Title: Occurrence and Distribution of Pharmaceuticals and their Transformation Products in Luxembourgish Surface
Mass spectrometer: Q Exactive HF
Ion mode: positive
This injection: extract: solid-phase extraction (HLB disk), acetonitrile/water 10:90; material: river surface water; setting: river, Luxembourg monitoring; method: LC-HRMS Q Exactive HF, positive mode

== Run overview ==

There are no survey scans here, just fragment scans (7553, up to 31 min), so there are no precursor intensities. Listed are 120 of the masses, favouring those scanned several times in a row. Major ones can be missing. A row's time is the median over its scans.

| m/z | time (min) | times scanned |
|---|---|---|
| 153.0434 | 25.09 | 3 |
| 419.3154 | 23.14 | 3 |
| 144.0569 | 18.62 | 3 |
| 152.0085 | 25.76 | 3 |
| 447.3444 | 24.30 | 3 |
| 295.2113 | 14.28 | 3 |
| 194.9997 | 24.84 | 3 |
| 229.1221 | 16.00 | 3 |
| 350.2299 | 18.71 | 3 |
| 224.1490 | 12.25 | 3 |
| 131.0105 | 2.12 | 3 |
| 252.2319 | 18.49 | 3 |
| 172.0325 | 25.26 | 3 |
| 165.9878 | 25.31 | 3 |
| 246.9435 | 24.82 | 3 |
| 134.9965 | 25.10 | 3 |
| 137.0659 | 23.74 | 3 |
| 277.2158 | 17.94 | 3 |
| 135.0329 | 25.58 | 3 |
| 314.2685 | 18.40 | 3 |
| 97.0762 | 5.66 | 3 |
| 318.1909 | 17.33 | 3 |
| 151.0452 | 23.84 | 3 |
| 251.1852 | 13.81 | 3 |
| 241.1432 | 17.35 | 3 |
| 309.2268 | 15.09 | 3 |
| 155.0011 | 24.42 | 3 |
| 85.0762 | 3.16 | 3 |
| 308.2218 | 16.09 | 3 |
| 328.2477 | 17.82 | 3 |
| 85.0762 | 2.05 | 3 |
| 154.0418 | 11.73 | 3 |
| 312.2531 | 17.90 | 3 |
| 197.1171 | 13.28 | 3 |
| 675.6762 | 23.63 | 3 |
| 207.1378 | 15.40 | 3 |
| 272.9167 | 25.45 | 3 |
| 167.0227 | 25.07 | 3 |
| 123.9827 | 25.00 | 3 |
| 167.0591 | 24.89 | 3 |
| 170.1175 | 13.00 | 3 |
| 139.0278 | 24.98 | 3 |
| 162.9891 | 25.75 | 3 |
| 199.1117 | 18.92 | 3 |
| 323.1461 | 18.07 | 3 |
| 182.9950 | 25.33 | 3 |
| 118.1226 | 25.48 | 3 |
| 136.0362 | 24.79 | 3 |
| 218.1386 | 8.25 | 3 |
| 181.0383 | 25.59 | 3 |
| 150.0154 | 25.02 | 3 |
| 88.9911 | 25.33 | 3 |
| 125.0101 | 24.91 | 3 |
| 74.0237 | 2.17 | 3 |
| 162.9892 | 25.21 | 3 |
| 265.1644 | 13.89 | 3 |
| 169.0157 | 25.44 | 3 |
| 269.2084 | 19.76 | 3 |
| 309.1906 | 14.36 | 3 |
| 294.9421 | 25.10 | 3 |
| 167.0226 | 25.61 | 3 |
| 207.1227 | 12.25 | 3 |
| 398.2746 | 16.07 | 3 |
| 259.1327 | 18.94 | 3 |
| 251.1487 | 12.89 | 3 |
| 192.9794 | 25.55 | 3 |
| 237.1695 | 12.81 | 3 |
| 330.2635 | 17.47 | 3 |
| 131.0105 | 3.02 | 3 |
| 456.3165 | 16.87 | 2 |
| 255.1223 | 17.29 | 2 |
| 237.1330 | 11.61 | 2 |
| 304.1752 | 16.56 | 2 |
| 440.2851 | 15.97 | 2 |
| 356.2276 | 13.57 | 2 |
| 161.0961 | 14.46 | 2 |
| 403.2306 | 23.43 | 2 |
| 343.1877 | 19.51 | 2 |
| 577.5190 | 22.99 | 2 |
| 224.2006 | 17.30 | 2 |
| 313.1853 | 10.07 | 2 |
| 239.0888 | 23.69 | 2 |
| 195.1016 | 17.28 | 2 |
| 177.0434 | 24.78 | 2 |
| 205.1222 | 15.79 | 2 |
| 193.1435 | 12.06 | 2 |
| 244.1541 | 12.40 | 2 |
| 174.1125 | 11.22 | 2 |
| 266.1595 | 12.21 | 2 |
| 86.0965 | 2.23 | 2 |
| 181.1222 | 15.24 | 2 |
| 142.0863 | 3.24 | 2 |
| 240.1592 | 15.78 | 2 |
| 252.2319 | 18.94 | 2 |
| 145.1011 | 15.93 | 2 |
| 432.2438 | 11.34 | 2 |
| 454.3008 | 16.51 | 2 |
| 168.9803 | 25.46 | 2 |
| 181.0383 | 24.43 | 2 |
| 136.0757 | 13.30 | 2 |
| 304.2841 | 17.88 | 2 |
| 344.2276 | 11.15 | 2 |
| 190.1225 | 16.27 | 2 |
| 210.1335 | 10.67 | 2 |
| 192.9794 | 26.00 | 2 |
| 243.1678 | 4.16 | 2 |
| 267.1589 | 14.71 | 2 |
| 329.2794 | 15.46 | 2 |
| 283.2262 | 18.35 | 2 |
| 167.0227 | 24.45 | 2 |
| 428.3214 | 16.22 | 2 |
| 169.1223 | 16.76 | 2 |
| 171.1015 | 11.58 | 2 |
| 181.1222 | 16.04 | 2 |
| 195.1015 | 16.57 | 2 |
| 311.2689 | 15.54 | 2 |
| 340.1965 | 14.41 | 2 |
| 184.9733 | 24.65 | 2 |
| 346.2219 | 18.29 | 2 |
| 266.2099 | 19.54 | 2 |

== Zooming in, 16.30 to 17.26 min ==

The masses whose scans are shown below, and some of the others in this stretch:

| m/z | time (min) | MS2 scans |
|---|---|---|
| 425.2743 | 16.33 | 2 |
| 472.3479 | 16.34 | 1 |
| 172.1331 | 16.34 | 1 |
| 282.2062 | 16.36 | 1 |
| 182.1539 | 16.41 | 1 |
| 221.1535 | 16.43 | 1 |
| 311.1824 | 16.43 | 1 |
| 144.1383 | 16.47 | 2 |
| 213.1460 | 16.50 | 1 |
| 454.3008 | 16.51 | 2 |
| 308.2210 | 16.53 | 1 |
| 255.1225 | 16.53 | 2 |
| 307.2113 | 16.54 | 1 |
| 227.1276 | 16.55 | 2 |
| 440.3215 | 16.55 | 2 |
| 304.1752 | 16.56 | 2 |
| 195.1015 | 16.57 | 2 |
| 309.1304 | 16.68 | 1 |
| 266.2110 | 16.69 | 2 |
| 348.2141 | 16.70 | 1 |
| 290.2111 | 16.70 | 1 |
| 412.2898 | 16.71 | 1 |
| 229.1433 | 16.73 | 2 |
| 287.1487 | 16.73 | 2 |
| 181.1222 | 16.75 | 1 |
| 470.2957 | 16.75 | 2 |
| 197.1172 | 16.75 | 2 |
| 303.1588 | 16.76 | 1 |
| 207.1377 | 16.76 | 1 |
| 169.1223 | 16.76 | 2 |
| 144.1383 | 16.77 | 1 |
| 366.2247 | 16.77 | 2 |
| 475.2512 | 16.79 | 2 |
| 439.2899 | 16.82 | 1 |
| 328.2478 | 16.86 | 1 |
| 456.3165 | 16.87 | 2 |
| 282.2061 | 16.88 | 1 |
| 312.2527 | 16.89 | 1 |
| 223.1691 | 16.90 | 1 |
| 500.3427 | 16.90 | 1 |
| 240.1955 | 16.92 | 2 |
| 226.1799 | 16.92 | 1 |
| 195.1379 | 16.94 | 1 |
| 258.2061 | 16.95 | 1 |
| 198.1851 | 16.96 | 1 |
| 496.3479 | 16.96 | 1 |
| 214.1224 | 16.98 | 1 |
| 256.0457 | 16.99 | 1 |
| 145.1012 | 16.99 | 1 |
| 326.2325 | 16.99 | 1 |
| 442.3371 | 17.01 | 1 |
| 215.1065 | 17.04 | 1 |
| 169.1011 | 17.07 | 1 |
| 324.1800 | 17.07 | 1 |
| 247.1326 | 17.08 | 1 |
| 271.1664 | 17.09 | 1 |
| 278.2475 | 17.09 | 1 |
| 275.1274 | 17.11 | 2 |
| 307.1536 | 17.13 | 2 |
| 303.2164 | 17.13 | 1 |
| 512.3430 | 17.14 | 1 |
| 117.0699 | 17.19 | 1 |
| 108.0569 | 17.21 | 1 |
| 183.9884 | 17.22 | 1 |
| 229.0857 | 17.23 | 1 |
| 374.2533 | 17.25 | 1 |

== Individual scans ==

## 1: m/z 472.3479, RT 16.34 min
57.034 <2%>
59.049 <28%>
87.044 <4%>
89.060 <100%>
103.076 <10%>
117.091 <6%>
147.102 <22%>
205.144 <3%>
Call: C22H50NO9+; most likely C22H46O9 as [M+NH4]+. No structure assigned. Likely class: Organooxygen compounds.
Assigned peaks: m/z 59.049 C3H7O+; m/z 87.044 C4H7O2+; m/z 89.060 C4H9O2+; m/z 103.076 C5H11O2+; m/z 117.091 C6H13O2+; m/z 147.102 C7H15O3+

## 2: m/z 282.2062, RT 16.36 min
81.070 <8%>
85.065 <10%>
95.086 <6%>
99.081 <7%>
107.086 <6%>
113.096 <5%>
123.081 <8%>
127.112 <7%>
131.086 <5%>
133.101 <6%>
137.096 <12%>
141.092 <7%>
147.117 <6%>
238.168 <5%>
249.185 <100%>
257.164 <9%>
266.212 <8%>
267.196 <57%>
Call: Best ion formula, uncertain: C16H28NO3+.

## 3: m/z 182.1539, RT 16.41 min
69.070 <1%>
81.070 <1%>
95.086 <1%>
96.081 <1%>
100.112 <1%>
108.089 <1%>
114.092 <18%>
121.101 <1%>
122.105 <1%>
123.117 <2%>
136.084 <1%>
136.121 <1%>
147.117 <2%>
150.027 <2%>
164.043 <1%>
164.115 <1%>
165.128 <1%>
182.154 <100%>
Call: C11H20NO+; most likely C11H19NO as [M+H]+. No structure assigned.
Assigned peaks: m/z 69.070 C5H9+ (loss of C6H11NO); m/z 81.070 C6H9+ (loss of C5H11NO); m/z 96.081 C6H10N+ (loss of C5H10O); m/z 114.092 C6H12NO+ (loss of C5H8); m/z 123.117 C9H15+ (loss of C2H5NO); m/z 147.117 C11H15+ (loss of H2O + NH3); m/z 165.128 C11H17O+ (loss of NH3); m/z 182.154 C11H20NO+ (precursor)
Structure candidates for C11H19NO [M+H]+, most likely first: 0.09 1-cyclopentylazepan-2-one, O=C1CCCCCN1C1CCCC1; 0.05 N-cyclopentylcyclopentanecarboxamide, O=C(NC1CCCC1)C1CCCC1; 0.86 none of these

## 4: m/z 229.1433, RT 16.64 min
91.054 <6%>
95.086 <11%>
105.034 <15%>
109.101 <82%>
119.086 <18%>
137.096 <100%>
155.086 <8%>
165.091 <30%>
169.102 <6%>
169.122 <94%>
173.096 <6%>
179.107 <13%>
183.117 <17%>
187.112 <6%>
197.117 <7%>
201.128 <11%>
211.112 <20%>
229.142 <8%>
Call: C12H21O4+; most likely C12H20O4 as [M+H]+. No structure assigned.
Assigned peaks: m/z 91.054 C7H7+; m/z 95.086 C7H11+ (loss of C5H10O4); m/z 105.034 C7H5O+; m/z 109.101 C8H13+ (loss of C4H8O4); m/z 119.086 C9H11+; m/z 137.096 C9H13O+ (loss of C3H8O3); m/z 165.091 C10H13O2+; m/z 169.122 C10H17O2+ (loss of C2H4O2); m/z 179.107 C11H15O2+; m/z 197.117 C11H17O3+ (loss of CH4O); m/z 229.142 C12H21O4+ (precursor)

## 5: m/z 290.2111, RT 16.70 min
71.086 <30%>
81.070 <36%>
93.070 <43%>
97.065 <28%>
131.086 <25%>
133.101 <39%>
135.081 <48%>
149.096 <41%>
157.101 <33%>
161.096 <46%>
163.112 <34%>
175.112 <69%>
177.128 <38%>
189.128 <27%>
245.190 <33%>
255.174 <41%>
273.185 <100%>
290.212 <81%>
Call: Composition C18H28NO2+; not identified further.
Assigned peaks: m/z 71.086 C5H11+; m/z 81.070 C6H9+; m/z 93.070 C7H9+ (loss of C11H19NO2); m/z 97.065 C6H9O+ (loss of C12H19NO); m/z 131.086 C10H11+ (loss of C8H17NO2); m/z 133.101 C10H13+ (loss of C8H15NO2); m/z 135.081 C9H11O+ (loss of C9H17NO); m/z 149.096 C10H13O+ (loss of C8H15NO); m/z 157.101 C12H13+ (loss of C6H15NO2); m/z 161.096 C11H13O+ (loss of C7H15NO); m/z 163.112 C11H15O+ (loss of C7H13NO); m/z 175.112 C12H15O+ (loss of C6H13NO); m/z 177.128 C12H17O+ (loss of C6H11NO); m/z 189.128 C13H17O+ (loss of C5H11NO); m/z 245.190 C17H25O+ (loss of CH3NO); m/z 255.174 C18H23O+ (loss of H2O + NH3); m/z 273.185 C18H25O2+ (loss of NH3); m/z 290.212 C18H28NO2+ (precursor)

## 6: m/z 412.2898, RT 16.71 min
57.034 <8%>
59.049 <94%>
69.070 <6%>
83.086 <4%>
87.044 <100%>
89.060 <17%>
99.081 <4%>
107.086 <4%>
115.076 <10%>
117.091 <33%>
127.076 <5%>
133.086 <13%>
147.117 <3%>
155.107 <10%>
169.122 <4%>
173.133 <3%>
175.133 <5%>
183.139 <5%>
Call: Best ion formula, uncertain: C19H42NO8+.
Assigned peaks: m/z 57.034 C3H5O+; m/z 59.049 C3H7O+; m/z 69.070 C5H9+; m/z 87.044 C4H7O2+; m/z 89.060 C4H9O2+; m/z 99.081 C6H11O+; m/z 107.086 C8H11+; m/z 115.076 C6H11O2+; m/z 117.091 C6H13O2+; m/z 127.076 C7H11O2+; m/z 133.086 C6H13O3+; m/z 155.107 C9H15O2+; m/z 175.133 C9H19O3+; m/z 183.139 C11H19O2+
Structure candidates for C19H38O8 [M+NH4]+, most likely first: 0.10 CC(COC(C)COC(C)COC(C)COC(C)COC(C)CO)OC=O (in silico); 0.06 CC(O)COC(C)COC(C)COC(C)COC(C)COC(C)COC=O (in silico); 0.84 none of these

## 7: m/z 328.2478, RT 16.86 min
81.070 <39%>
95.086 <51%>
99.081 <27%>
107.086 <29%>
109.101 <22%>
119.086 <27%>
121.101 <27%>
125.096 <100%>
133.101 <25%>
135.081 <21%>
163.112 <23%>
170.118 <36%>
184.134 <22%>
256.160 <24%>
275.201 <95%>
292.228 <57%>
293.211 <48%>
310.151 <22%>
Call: Composition C18H34NO4+; not identified further.
Assigned peaks: m/z 81.070 C6H9+; m/z 95.086 C7H11+; m/z 99.081 C6H11O+; m/z 107.086 C8H11+; m/z 109.101 C8H13+; m/z 119.086 C9H11+; m/z 121.101 C9H13+; m/z 125.096 C8H13O+; m/z 133.101 C10H13+; m/z 135.081 C9H11O+; m/z 163.112 C11H15O+; m/z 170.118 C9H16NO2+ (loss of C9H18O2); m/z 184.134 C10H18NO2+ (loss of C8H16O2); m/z 275.201 C18H27O2+ (loss of 2 H2O + NH3); m/z 292.228 C18H30NO2+ (loss of 2 H2O); m/z 293.211 C18H29O3+ (loss of H2O + NH3)

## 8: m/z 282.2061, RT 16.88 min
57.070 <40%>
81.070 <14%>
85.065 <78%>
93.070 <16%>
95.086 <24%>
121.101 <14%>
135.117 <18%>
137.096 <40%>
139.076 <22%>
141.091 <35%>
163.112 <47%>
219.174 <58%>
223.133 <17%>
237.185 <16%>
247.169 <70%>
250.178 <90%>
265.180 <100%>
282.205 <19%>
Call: Composition C16H28NO3+; not identified further.
Assigned peaks: m/z 57.070 C4H9+; m/z 81.070 C6H9+; m/z 85.065 C5H9O+ (loss of C11H19NO2); m/z 93.070 C7H9+ (loss of C9H19NO3); m/z 95.086 C7H11+ (loss of C9H17NO3); m/z 121.101 C9H13+ (loss of C7H15NO3); m/z 135.117 C10H15+ (loss of C6H13NO3); m/z 137.096 C9H13O+ (loss of C7H15NO2); m/z 139.076 C8H11O2+ (loss of C8H17NO); m/z 141.091 C8H13O2+ (loss of C8H15NO); m/z 163.112 C11H15O+ (loss of C5H13NO2); m/z 219.174 C15H23O+ (loss of CH5NO2); m/z 223.133 C13H19O3+ (loss of C3H9N); m/z 237.185 C15H25O2+ (loss of CH3NO); m/z 247.169 C16H23O2+ (loss of H2O + NH3); m/z 265.180 C16H25O3+ (loss of NH3); m/z 282.205 C16H28NO3+ (precursor)

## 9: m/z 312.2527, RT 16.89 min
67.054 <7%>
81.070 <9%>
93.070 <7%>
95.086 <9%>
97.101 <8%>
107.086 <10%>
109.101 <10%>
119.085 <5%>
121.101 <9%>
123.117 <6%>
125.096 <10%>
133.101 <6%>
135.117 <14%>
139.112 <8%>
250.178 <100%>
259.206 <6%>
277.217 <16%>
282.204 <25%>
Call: Best ion formula, uncertain: C18H34NO3+.

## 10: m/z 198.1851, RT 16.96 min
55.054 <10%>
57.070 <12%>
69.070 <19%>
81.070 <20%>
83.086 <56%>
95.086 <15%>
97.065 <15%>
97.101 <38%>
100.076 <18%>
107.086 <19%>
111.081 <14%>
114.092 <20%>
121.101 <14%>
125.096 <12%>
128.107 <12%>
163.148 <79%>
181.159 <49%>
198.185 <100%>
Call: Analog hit: 12-Hydroxy lauric acid | O=C(O)CCCCCCCCCCCO | [M+H-H2O]+ | delta -0.9840 | +HN -O. That gives C12H24NO+. Probably O replaced by NH (such as acid to amide); the site is not known.
Assigned peaks: m/z 55.054 C4H7+ (loss of C8H17NO); m/z 57.070 C4H9+ (loss of C8H15NO); m/z 69.070 C5H9+ (loss of C7H15NO); m/z 81.070 C6H9+ (loss of C6H15NO); m/z 83.086 C6H11+ (loss of C6H13NO); m/z 95.086 C7H11+ (loss of C5H13NO); m/z 97.065 C6H9O+ (loss of C6H15N); m/z 97.101 C7H13+ (loss of C5H11NO); m/z 100.076 C5H10NO+ (loss of C7H14); m/z 107.086 C8H11+; m/z 111.081 C7H11O+ (loss of C5H13N); m/z 114.092 C6H12NO+ (loss of C6H12); m/z 121.101 C9H13+; m/z 125.096 C8H13O+ (loss of C4H11N); m/z 128.107 C7H14NO+ (loss of C5H10); m/z 163.148 C12H19+ (loss of H2O + NH3); m/z 181.159 C12H21O+ (loss of NH3); m/z 198.185 C12H24NO+ (precursor)

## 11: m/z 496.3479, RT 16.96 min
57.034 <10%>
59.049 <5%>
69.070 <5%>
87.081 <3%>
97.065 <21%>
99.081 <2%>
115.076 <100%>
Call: Best ion formula, uncertain: C24H50NO9+.
Assigned peaks: m/z 57.034 C3H5O+; m/z 59.049 C3H7O+; m/z 69.070 C5H9+; m/z 97.065 C6H9O+; m/z 115.076 C6H11O2+
Structure candidates for C24H46O9 [M+NH4]+, most likely first: 0.34 CC(COCC1CO1)OCC(C)OCC(C)OCC(C)OCC(C)OCC(C)OCC1CO1; 0.66 none of these

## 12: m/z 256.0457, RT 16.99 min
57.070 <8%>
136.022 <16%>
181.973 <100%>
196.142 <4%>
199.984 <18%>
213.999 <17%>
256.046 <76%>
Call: C11H14NO2S2+; most likely C11H13NO2S2 as [M+H]+. No structure assigned. Likely class: Benzothiazoles.
Assigned peaks: m/z 57.070 C4H9+ (loss of C7H5NO2S2); m/z 136.022 C7H6NS+ (loss of C4H8O2S); m/z 181.973 C7H4NOS2+ (loss of C4H10O); m/z 199.984 C7H6NO2S2+ (loss of C4H8); m/z 213.999 C8H8NO2S2+ (loss of C3H6); m/z 256.046 C11H14NO2S2+ (precursor)
Structure candidates for C11H13NO2S2 [M+H]+, most likely first: 0.06 2-tert-butylsulfonyl-1,3-benzothiazole, CC(C)(C)S(=O)(=O)c1nc2ccccc2s1; 0.05 2-butylsulfonyl-1,3-benzothiazole, CCCCS(=O)(=O)c1nc2ccccc2s1; 0.03 CCC(C)S(=O)(=O)c1nc2ccccc2s1 (in silico); 0.86 none of these

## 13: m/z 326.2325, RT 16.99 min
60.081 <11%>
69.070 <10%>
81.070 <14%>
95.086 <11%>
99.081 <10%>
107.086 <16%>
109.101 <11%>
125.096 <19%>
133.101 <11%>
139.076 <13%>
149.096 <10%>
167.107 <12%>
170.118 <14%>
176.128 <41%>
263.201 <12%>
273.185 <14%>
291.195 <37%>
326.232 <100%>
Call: Composition C18H32NO4+; not identified further.
Assigned peaks: m/z 69.070 C5H9+; m/z 81.070 C6H9+; m/z 95.086 C7H11+; m/z 99.081 C6H11O+; m/z 107.086 C8H11+; m/z 109.101 C8H13+; m/z 125.096 C8H13O+; m/z 133.101 C10H13+ (loss of C8H19NO4); m/z 139.076 C8H11O2+ (loss of C10H21NO2); m/z 149.096 C10H13O+ (loss of C8H19NO3); m/z 167.107 C10H15O2+ (loss of C8H17NO2); m/z 170.118 C9H16NO2+ (loss of C9H16O2); m/z 176.128 C8H18NO3+ (loss of C10H14O); m/z 263.201 C17H27O2+ (loss of CH5NO2); m/z 273.185 C18H25O2+ (loss of 2 H2O + NH3); m/z 291.195 C18H27O3+ (loss of H2O + NH3); m/z 326.232 C18H32NO4+ (precursor)

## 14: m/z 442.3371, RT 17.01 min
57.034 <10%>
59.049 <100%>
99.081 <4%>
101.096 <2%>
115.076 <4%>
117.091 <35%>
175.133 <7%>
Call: Likely PPG (7), CC(O)COC(C)COC(C)COC(C)COC(C)COC(C)COC(C)CO (C21H44O8, [M+NH4]+). Likely class: Organooxygen compounds.
Assigned peaks: m/z 57.034 C3H5O+; m/z 59.049 C3H7O+; m/z 115.076 C6H11O2+; m/z 117.091 C6H13O2+; m/z 175.133 C9H19O3+
Structure candidates for C21H44O8 [M+NH4]+, most likely first: 0.86 PPG (7), CC(O)COC(C)COC(C)COC(C)COC(C)COC(C)COC(C)CO; 0.03 CC(O)COCC(C)OCC(C)OCC(C)OCC(C)OCC(C)OCC(C)O; 0.11 none of these

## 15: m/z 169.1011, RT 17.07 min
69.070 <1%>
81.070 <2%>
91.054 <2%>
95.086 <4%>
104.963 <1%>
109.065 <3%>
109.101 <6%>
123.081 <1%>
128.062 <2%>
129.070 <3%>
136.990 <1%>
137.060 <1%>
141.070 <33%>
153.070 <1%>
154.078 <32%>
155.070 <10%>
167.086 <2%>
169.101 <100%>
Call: Composition C13H13+; not identified further.
Assigned peaks: m/z 69.070 C5H9+ (loss of C8H4); m/z 81.070 C6H9+ (loss of C7H4); m/z 91.054 C7H7+ (loss of C6H6); m/z 129.070 C10H9+ (loss of C3H4); m/z 141.070 C11H9+ (loss of C2H4); m/z 153.070 C12H9+ (loss of CH4); m/z 154.078 C12H10+•; m/z 169.101 C13H13+ (precursor)

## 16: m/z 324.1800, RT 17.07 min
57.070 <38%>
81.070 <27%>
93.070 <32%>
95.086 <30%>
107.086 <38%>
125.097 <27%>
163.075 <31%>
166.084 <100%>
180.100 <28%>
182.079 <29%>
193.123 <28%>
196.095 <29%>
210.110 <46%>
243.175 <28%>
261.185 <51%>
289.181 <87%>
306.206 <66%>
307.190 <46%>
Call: Best ion formula, uncertain: C17H26NO5+.
Assigned peaks: m/z 57.070 C4H9+; m/z 81.070 C6H9+; m/z 93.070 C7H9+; m/z 95.086 C7H11+; m/z 107.086 C8H11+; m/z 125.097 C8H13O+ (loss of C9H13NO4); m/z 163.075 C10H11O2+ (loss of C7H15NO3); m/z 193.123 C12H17O2+ (loss of C5H9NO3)

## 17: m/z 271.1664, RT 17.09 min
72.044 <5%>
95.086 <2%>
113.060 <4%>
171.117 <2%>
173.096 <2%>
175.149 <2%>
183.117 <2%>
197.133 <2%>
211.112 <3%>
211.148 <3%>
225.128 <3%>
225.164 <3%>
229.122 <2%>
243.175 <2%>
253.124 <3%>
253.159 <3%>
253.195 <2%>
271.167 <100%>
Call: Best ion formula, uncertain: C16H24NaO2+. This ion alone may not settle the call.
Assigned peaks: m/z 95.086 C7H11+ (loss of C9H13NaO2); m/z 113.060 C6H9O2+ (loss of C10H15Na); m/z 171.117 C13H15+; m/z 173.096 C12H13O+; m/z 175.149 C13H19+ (loss of C3H5NaO2); m/z 183.117 C14H15+; m/z 197.133 C15H17+; m/z 211.148 C16H19+; m/z 271.167 C16H24NaO2+ (precursor)

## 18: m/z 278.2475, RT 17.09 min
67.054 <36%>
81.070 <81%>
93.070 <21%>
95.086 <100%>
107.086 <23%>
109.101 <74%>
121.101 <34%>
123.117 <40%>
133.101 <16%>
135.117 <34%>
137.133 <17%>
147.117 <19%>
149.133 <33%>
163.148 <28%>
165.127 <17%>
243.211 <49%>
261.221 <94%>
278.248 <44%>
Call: Probably FA 18:3 amide, C18H31NO, as [M+H]+.
Assigned peaks: m/z 67.054 C5H7+; m/z 81.070 C6H9+ (loss of C12H23NO); m/z 93.070 C7H9+ (loss of C11H23NO); m/z 95.086 C7H11+ (loss of C11H21NO); m/z 107.086 C8H11+ (loss of C10H21NO); m/z 109.101 C8H13+ (loss of C10H19NO); m/z 121.101 C9H13+ (loss of C9H19NO); m/z 123.117 C9H15+ (loss of C9H17NO); m/z 133.101 C10H13+ (loss of C8H19NO); m/z 135.117 C10H15+ (loss of C8H17NO); m/z 137.133 C10H17+ (loss of C8H15NO); m/z 147.117 C11H15+ (loss of C7H17NO); m/z 149.133 C11H17+ (loss of C7H15NO); m/z 163.148 C12H19+ (loss of C6H13NO); m/z 165.127 C11H17O+ (loss of C7H15N); m/z 243.211 C18H27+ (loss of H2O + NH3); m/z 261.221 C18H29O+ (loss of NH3); m/z 278.248 C18H32NO+ (precursor)

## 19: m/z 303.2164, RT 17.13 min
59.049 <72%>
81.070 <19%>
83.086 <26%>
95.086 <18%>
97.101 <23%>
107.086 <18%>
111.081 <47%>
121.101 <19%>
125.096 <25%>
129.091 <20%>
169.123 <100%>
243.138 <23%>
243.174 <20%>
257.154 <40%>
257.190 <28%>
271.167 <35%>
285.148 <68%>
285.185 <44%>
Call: Best ion formula, uncertain: C16H31O5+. The call may need more than this one scan.
Assigned peaks: m/z 59.049 C3H7O+; m/z 81.070 C6H9+; m/z 83.086 C6H11+; m/z 95.086 C7H11+; m/z 97.101 C7H13+; m/z 107.086 C8H11+; m/z 111.081 C7H11O+ (loss of C9H20O4); m/z 121.101 C9H13+; m/z 125.096 C8H13O+ (loss of C8H18O4); m/z 129.091 C7H13O2+ (loss of C9H18O3); m/z 169.123 C10H17O2+ (loss of C6H14O3)

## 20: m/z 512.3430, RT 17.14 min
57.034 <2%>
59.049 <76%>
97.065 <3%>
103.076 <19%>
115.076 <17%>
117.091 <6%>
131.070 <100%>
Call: Best ion formula, uncertain: C24H50NO10+.
Assigned peaks: m/z 59.049 C3H7O+; m/z 103.076 C5H11O2+; m/z 115.076 C6H11O2+; m/z 117.091 C6H13O2+; m/z 131.070 C6H11O3+

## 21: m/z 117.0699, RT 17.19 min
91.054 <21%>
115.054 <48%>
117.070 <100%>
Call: Composition C9H9+; not identified further.

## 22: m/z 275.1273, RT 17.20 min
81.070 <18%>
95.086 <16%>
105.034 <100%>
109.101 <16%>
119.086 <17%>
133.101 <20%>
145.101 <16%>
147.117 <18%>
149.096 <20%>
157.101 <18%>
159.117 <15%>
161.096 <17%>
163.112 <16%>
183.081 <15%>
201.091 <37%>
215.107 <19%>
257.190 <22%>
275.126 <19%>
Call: Composition C16H19O4+; not identified further. A better scan would help confirm this.
Assigned peaks: m/z 81.070 C6H9+ (loss of C10H10O4); m/z 95.086 C7H11+ (loss of C9H8O4); m/z 105.034 C7H5O+ (loss of C9H14O3); m/z 109.101 C8H13+ (loss of C8H6O4); m/z 119.086 C9H11+ (loss of C7H8O4); m/z 133.101 C10H13+ (loss of C6H6O4); m/z 145.101 C11H13+ (loss of C5H6O4); m/z 147.117 C11H15+ (loss of C5H4O4); m/z 149.096 C10H13O+ (loss of C6H6O3); m/z 157.101 C12H13+ (loss of C4H6O4); m/z 159.117 C12H15+ (loss of C4H4O4); m/z 161.096 C11H13O+ (loss of C5H6O3); m/z 163.112 C11H15O+ (loss of C5H4O3); m/z 183.081 C13H11O+ (loss of C3H8O3); m/z 201.091 C13H13O2+ (loss of C3H6O2); m/z 215.107 C14H15O2+ (loss of C2H4O2); m/z 275.126 C16H19O4+ (precursor)

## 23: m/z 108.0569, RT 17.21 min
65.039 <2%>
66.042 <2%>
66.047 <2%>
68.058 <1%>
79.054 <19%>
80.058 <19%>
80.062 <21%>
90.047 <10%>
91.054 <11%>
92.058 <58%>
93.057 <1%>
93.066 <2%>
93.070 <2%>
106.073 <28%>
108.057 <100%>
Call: Precursor loses H2O to 90.047, CO to 80.062. By mass alone: 91.054 C7H7+, 79.054 C6H7+. Often a marker: 91.054 (benzyl or tropylium); isomers are possible. No formula scored well. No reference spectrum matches.

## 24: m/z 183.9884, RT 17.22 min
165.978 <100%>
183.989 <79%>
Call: C7H6NOS2+; most likely C7H5NOS2 as [M+H]+. No structure assigned.
Assigned peaks: m/z 165.978 C7H4NS2+ (loss of H2O); m/z 183.989 C7H6NOS2+ (precursor)

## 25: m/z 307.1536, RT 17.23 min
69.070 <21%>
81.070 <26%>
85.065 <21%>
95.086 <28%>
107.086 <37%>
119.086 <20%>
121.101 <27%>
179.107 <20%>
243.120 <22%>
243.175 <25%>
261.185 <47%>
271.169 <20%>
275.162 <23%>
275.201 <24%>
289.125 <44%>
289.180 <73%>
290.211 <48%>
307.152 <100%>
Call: Best ion formula, uncertain: C17H23O5+. A better scan would help confirm this.
Assigned peaks: m/z 69.070 C5H9+; m/z 81.070 C6H9+; m/z 85.065 C5H9O+; m/z 95.086 C7H11+; m/z 107.086 C8H11+; m/z 119.086 C9H11+ (loss of C8H12O5); m/z 121.101 C9H13+ (loss of C8H10O5); m/z 179.107 C11H15O2+ (loss of C6H8O3); m/z 307.152 C17H23O5+ (precursor)

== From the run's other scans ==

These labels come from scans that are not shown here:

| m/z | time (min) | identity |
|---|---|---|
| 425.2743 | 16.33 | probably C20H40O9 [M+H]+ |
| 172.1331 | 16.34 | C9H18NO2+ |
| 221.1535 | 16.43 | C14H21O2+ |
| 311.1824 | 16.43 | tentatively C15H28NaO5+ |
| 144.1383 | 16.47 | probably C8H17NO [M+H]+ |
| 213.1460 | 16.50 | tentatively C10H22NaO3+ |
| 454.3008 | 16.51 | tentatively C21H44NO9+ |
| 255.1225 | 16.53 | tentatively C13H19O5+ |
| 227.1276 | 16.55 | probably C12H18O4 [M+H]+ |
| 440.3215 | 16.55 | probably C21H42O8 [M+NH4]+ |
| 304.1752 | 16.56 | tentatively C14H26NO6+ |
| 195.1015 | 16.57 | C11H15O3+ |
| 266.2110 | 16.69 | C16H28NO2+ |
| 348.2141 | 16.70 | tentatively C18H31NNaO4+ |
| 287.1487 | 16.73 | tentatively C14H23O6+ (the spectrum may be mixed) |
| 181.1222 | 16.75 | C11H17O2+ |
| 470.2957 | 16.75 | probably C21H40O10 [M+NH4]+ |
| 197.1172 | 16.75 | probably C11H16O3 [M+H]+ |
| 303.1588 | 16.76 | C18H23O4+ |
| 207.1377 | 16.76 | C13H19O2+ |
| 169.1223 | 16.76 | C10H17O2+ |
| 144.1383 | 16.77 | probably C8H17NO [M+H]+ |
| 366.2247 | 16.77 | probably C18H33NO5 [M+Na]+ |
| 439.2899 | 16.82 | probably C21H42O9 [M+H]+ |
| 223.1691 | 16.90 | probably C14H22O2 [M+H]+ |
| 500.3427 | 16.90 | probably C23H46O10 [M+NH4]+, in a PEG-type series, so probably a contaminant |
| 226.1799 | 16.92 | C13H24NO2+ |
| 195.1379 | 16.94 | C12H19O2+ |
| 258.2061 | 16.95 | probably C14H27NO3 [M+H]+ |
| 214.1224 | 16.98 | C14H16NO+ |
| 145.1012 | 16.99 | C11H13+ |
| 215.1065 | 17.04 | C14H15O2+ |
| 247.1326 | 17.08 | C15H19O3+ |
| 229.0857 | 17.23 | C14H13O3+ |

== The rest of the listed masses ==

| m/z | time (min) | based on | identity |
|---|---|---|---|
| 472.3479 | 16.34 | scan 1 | probably C22H46O9 [M+NH4]+ |
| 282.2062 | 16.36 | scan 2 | tentatively C16H28NO3+ |
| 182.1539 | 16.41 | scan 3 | probably C11H19NO [M+H]+ |
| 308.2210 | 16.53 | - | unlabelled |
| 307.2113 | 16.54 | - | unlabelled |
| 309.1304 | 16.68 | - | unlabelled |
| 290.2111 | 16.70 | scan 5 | C18H28NO2+ |
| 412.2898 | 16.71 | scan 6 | tentatively C19H42NO8+, in a PEG-type series, so probably a contaminant |
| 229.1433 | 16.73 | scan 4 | probably C12H20O4 [M+H]+ |
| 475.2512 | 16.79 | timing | probably [M+Na]+ of the molecule that gives 470.2957 (C21H40O10) |
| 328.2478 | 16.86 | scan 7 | C18H34NO4+ |
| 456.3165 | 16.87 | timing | probably [M+NH4]+ of the molecule that gives 439.2899 (C21H42O9) |
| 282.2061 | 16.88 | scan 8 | C16H28NO3+ |
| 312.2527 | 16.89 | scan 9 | tentatively C18H34NO3+ |
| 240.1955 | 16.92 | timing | probably [M+NH4]+ of the molecule that gives 223.1691 (C14H22O2) |
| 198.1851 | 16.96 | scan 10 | C12H24NO+ |
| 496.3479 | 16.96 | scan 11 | tentatively C24H50NO9+ |
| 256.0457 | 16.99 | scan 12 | probably C11H13NO2S2 [M+H]+ |
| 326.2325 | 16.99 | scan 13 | C18H32NO4+ |
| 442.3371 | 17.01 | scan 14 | likely PPG (7), C21H44O8 [M+NH4]+, usually a lab contaminant |
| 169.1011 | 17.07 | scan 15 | C13H13+ |
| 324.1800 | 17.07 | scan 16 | tentatively C17H26NO5+ |
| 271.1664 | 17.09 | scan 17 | tentatively C16H24NaO2+ |
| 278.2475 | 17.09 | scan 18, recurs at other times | likely FA 18:3 amide, C18H31NO [M+H]+ (perhaps background, or a peak's tail) |
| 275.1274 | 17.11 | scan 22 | probably C16H19O4+ |
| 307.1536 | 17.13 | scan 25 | tentatively C17H23O5+ |
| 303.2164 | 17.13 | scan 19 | tentatively C16H31O5+ |
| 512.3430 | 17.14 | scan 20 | tentatively C24H50NO10+ |
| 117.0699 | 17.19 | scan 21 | probably C9H9+ |
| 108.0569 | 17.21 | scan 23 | unlabelled |
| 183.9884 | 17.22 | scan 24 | probably C7H5NOS2 [M+H]+ |
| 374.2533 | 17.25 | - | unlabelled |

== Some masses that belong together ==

- At 16.75 min, 2 masses probably come from one molecule, C21H40O10: 470.2957 [M+NH4]+ and 475.2512 [M+Na]+.
- At 16.82 min, 2 masses probably come from one molecule, C21H42O9: 439.2899 [M+H]+ and 456.3165 [M+NH4]+.
- At 16.90 min, 2 masses probably come from one molecule, C14H22O2: 223.1691 [M+H]+ and 240.1955 [M+NH4]+.